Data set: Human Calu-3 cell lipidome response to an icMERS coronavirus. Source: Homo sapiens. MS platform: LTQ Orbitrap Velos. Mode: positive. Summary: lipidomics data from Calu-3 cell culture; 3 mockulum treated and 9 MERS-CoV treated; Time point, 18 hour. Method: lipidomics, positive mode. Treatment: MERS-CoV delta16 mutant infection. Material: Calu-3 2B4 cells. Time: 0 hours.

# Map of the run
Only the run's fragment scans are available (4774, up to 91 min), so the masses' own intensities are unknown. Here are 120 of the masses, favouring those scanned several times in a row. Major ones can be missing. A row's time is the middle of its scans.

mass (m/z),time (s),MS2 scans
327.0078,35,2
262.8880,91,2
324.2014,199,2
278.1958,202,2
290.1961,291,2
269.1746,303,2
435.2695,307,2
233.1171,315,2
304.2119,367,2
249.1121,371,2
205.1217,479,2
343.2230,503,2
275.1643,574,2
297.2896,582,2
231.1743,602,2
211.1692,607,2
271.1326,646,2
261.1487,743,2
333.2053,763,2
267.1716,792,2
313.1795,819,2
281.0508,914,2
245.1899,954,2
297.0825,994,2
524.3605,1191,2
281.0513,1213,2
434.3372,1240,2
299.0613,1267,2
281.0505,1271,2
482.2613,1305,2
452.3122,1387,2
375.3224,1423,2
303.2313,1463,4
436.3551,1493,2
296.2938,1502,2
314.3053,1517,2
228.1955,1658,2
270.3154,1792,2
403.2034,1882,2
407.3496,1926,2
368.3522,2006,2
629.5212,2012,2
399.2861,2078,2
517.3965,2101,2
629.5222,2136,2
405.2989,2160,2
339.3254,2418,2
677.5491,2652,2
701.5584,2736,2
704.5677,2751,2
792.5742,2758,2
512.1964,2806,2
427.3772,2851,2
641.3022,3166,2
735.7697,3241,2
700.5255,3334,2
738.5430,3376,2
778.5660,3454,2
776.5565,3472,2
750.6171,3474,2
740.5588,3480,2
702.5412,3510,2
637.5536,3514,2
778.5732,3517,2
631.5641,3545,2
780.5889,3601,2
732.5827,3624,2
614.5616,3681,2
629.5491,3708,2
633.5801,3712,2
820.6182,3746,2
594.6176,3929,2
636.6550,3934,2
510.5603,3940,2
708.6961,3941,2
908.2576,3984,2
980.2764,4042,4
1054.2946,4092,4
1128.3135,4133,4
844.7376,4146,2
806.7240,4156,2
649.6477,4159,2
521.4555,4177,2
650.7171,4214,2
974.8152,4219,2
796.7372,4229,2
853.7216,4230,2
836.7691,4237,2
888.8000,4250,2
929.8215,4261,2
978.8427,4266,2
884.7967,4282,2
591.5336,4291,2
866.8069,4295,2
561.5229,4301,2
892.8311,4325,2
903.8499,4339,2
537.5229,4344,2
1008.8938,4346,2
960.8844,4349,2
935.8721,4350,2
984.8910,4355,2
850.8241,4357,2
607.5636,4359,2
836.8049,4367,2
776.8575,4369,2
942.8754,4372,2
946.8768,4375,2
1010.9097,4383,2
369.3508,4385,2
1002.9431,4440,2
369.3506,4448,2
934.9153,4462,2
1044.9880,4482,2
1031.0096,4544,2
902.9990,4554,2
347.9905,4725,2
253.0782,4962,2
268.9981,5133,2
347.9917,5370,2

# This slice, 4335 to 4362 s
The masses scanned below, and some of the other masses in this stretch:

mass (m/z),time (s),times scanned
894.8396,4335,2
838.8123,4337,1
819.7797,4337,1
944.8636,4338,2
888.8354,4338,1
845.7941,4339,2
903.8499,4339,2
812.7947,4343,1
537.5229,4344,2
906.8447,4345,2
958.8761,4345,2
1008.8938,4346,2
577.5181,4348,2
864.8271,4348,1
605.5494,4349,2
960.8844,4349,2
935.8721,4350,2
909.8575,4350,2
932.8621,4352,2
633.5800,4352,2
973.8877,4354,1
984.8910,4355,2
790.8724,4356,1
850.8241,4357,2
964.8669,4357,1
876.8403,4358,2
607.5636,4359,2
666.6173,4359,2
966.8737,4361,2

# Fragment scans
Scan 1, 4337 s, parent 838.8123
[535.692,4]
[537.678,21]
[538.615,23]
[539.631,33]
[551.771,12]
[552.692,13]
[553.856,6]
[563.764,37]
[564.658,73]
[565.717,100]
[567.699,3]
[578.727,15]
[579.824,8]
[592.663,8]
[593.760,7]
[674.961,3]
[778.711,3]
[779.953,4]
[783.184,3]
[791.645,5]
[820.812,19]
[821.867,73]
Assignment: Tentative composition C53H106NO5+. What was isolated is the M+2 isotope of that ion.

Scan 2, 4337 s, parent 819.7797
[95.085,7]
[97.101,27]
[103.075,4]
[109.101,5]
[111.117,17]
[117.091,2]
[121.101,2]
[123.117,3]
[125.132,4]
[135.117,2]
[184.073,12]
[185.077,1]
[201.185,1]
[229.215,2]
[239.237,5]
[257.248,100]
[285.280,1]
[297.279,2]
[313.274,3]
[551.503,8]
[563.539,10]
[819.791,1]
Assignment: Ion C53H103O5+, likely [M+H]+ of C53H102O5; structure open. (p = 0.96). Class: Glycerolipids.
Peak assignments: 95.085 C7H11+; 97.101 C7H13+; 103.075 C5H11O2+; 109.101 C8H13+; 111.117 C8H15+; 125.132 C9H17+; 239.237 C16H31O+; 257.248 C16H33O2+; 551.503 C35H67O4+; 563.539 C37H71O3+

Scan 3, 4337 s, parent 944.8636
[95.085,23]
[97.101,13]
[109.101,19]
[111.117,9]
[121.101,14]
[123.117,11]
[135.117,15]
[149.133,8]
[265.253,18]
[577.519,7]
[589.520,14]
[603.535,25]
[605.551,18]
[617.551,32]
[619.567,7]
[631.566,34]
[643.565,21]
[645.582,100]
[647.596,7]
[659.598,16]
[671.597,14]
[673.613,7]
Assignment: Lipid: TG 57:3 (C60H110O6, [M+NH4]+). Sum composition; the individual chains are not resolved.
Peak assignments: 95.085 C7H11+; 97.101 C7H13+; 109.101 C8H13+; 111.117 C8H15+; 121.101 C9H13+; 123.117 C9H15+; 135.117 C10H15+; 149.133 C11H17+; 265.253 C18H33O+; 577.519 C37H69O4+; 589.520 C38H69O4+; 603.535 C39H71O4+; 605.551 C39H73O4+; 617.551 C40H73O4+; 619.567 C40H75O4+; 631.566 C41H75O4+; 643.565 C42H75O4+; 645.582 C42H77O4+; 647.596 C42H79O4+; 659.598 C43H79O4+; 671.597 C44H79O4+; 673.613 C44H81O4+

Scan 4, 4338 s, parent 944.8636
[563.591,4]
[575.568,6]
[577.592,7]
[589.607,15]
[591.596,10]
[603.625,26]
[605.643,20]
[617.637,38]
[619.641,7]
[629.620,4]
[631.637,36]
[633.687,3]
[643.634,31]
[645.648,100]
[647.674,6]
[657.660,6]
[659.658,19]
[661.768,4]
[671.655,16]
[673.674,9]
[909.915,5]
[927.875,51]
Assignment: Tentative composition C60H114NO6+.

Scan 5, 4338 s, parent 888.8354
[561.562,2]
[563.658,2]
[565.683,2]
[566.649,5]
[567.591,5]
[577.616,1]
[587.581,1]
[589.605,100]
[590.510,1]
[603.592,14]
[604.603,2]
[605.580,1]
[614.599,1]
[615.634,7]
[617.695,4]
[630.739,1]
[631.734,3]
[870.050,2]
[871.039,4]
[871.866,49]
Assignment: Tentative composition C57H110NO5+. This scan alone may not settle the call.

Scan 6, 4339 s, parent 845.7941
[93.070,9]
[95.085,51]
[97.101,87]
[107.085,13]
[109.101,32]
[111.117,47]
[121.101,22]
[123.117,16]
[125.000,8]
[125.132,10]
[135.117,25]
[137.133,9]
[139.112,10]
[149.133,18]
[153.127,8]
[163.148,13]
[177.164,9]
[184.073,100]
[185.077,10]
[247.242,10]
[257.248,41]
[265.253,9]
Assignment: Fragments with one fitting formula: 163.148 C12H19+, 153.127 C10H17O+, 149.133 C11H17+, 139.112 C9H15O+, 137.133 C10H17+, 135.117 C10H15+, 125.132 C9H17+, 123.117 C9H15+, 121.101 C9H13+, 111.117 C8H15+, 109.101 C8H13+, 107.085 C8H11+, 97.101 C7H13+, 95.085 C7H11+, 93.070 C7H9+.

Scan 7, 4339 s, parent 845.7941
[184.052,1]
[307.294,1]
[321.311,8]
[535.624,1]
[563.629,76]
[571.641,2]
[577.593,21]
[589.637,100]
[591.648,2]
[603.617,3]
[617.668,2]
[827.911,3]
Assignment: Tentative composition C55H105O5+. This scan alone may not settle the call. Much of the strong signal is not assigned to this ion.

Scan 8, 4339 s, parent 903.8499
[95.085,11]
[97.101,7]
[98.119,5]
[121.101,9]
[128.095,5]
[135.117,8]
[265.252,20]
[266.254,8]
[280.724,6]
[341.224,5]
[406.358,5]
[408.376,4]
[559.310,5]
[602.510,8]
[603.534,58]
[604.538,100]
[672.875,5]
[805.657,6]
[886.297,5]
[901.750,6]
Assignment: Tentative composition C57H111N2O5+. This ion alone may not settle the call.

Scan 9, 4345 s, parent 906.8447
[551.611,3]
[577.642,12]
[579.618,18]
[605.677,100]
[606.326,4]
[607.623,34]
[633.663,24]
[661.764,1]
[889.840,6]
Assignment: Tentative composition C57H112NO6+. This scan alone may not settle the call.

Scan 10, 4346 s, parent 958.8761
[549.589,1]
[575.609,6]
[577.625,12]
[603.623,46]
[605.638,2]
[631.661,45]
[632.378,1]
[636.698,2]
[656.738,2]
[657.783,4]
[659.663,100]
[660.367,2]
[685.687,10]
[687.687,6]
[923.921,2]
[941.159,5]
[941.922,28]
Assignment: Tentative composition C61H116NO6+. This scan alone may not settle the call.

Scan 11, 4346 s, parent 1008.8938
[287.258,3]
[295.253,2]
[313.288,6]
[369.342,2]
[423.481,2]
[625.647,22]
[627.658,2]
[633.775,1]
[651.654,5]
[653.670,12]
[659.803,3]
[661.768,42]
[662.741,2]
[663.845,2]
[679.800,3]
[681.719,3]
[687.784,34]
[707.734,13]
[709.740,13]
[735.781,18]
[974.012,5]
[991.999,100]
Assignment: Tentative composition C65H118NO6+.

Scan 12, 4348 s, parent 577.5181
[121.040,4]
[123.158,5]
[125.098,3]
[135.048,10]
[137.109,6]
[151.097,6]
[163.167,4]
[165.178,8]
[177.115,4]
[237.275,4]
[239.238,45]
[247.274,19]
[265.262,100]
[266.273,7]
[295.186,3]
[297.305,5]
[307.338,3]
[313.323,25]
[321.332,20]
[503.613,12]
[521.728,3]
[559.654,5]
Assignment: The ion is C37H69O4+. This scan alone may not settle the call.

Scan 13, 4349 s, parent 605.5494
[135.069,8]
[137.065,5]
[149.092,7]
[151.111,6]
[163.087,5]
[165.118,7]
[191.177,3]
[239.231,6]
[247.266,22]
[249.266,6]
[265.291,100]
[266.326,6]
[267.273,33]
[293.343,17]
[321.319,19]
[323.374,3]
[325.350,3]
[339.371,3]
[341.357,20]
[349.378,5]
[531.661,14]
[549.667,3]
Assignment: Tentative composition C39H73O4+. This scan alone may not settle the call.

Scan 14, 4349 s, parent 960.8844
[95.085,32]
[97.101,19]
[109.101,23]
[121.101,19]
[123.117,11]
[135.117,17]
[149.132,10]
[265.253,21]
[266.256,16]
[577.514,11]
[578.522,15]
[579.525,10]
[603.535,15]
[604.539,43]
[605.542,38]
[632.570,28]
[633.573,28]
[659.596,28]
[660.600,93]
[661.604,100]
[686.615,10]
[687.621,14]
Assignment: The ion is C61H116NO6+. What was isolated is the M+2 isotope of that ion.

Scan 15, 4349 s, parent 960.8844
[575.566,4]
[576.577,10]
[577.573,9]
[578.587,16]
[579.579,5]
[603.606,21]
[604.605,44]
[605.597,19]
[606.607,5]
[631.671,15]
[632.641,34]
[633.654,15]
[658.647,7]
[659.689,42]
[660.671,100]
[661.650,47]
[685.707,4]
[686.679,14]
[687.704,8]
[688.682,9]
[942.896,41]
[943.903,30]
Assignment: Tentative composition C61H116NO6+. What was isolated is the M+2 isotope of that ion.

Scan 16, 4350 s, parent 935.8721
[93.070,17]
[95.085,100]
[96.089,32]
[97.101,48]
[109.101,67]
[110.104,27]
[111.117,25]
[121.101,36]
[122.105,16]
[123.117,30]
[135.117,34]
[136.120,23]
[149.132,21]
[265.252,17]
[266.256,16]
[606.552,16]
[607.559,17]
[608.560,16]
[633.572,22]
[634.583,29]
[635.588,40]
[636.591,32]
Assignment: Tentative composition C58H115N2O6+. This ion alone may not settle the call. (p = 0.61).
Peak assignments: 93.070 C7H9+; 95.085 C7H11+; 97.101 C7H13+; 109.101 C8H13+; 111.117 C8H15+; 121.101 C9H13+; 123.117 C9H15+; 135.117 C10H15+; 149.132 C11H17+; 265.252 C18H33O+; 608.560 C38H74NO4+; 636.591 C40H78NO4+

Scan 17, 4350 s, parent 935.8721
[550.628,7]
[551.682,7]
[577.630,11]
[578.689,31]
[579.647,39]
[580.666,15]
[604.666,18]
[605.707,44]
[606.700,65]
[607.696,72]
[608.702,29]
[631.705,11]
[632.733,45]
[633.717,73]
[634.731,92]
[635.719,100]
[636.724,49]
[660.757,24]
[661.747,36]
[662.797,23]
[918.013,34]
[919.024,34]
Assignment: Tentative composition C58H115N2O6+. This ion alone may not settle the call.

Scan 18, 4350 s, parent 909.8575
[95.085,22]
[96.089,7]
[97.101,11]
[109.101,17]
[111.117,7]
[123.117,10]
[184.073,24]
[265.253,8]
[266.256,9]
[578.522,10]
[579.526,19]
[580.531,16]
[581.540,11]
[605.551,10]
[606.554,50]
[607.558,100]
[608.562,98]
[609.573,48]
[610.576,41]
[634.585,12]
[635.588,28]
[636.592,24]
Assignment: Tentative composition C56H113N2O6+. This ion alone may not settle the call.

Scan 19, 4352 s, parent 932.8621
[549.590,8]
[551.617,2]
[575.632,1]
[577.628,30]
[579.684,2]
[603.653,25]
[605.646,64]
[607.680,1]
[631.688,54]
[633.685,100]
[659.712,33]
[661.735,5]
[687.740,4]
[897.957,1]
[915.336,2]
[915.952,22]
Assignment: Tentative composition C59H114NO6+.

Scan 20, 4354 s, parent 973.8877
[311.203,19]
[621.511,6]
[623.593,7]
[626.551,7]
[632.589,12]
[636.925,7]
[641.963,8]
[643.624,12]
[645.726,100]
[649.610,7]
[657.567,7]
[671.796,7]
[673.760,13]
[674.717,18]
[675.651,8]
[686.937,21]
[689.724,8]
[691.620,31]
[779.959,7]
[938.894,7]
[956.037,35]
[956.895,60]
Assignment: Tentative composition C61H117N2O6+. This ion alone may not settle the call. (p = 0.66).
Peak assignments: 643.624 C40H83O5+; 645.726 C46H93+; 649.610 C42H81O4+; 673.760 C48H97+; 674.717 C46H92NO+; 691.620 C44H83O5+

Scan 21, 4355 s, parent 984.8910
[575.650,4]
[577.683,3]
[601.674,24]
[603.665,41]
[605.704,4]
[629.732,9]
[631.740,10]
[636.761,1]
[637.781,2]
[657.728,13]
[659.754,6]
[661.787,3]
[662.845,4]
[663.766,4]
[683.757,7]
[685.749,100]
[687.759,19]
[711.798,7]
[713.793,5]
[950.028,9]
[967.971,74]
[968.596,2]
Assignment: The ion is C63H118NO6+. This scan alone may not settle the call.

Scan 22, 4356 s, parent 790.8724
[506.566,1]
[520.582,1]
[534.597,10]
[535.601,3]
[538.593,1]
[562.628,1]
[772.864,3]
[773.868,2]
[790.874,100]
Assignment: [M+H]+ of C54H111NO; a weak lead is N,N-dioctadecyloctadecan-1-amine oxide, CCCCCCCCCCCCCCCCCC[N+]([O-])(CCCCCCCCCCCCCCCCCC)CCCCCCCCCCCCCCCCCC or something close to it. (p = 0.60).
Peak assignments: 506.566 C35H72N+; 520.582 C36H74N+; 534.597 C37H76N+; 538.593 C36H76NO+; 562.628 C39H80N+; 772.864 C54H110N+ (H2O lost); 790.874 C54H112NO+ (precursor)

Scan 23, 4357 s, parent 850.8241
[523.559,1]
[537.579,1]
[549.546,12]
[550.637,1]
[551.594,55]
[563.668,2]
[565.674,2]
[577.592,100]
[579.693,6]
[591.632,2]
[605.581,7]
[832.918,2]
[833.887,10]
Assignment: Tentative composition C54H108NO5+. This scan alone may not settle the call. (p = 0.81).
Peak assignments: 577.592 C39H77O2+

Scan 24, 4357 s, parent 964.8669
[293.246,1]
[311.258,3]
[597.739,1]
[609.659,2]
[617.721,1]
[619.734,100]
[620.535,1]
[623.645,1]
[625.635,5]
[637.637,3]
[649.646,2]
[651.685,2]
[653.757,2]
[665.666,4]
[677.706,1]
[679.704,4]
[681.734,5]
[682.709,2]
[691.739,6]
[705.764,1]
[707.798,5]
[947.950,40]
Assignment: Tentative composition C63H114NO5+. This scan alone may not settle the call.

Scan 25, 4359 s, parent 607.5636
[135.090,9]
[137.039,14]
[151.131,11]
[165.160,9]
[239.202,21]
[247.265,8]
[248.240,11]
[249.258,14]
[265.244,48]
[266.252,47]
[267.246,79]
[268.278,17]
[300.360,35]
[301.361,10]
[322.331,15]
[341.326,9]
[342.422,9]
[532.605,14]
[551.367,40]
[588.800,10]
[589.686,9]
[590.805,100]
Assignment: Tentative composition C39H75O4+. This scan alone may not settle the call.

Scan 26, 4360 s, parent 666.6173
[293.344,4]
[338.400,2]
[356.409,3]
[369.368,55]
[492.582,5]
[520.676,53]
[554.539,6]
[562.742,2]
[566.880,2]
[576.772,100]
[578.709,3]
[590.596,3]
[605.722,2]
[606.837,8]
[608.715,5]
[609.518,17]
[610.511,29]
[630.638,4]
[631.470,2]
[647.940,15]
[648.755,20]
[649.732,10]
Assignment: Likely inorganic or metal-containing ion. (p = 0.65)

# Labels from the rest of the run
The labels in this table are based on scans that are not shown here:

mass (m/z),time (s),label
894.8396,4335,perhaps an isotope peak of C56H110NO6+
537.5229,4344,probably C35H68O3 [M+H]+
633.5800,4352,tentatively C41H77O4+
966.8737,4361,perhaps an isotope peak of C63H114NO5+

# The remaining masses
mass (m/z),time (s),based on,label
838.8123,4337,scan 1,perhaps an isotope peak of C53H106NO5+
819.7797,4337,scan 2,probably C53H102O5 [M+H]+
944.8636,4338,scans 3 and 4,"TG 57:3, C60H110O6 [M+NH4]+"
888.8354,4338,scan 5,tentatively C57H110NO5+
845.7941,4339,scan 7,tentatively C55H105O5+ (the spectrum may be mixed)
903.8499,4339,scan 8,tentatively C57H111N2O5+
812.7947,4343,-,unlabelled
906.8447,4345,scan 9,tentatively C57H112NO6+
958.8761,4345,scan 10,tentatively C61H116NO6+
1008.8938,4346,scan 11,tentatively C65H118NO6+
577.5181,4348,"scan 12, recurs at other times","probably C37H69O4+ (perhaps background, or a peak's tail)"
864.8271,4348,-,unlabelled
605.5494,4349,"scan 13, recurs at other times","tentatively C39H73O4+ (perhaps background, or a peak's tail)"
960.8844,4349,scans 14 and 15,perhaps an isotope peak of C61H116NO6+
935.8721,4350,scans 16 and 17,tentatively C58H115N2O6+
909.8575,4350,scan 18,tentatively C56H113N2O6+
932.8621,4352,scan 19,tentatively C59H114NO6+
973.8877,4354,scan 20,tentatively C61H117N2O6+
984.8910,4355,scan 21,probably C63H118NO6+
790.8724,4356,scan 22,"tentatively N,N-dioctadecyloctadecan-1-amine oxide or an isomer, C54H111NO [M+H]+, usually a lab contaminant"
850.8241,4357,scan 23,tentatively C54H108NO5+
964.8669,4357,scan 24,tentatively C63H114NO5+
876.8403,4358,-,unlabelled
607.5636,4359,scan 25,tentatively C39H75O4+
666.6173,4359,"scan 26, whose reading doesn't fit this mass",unlabelled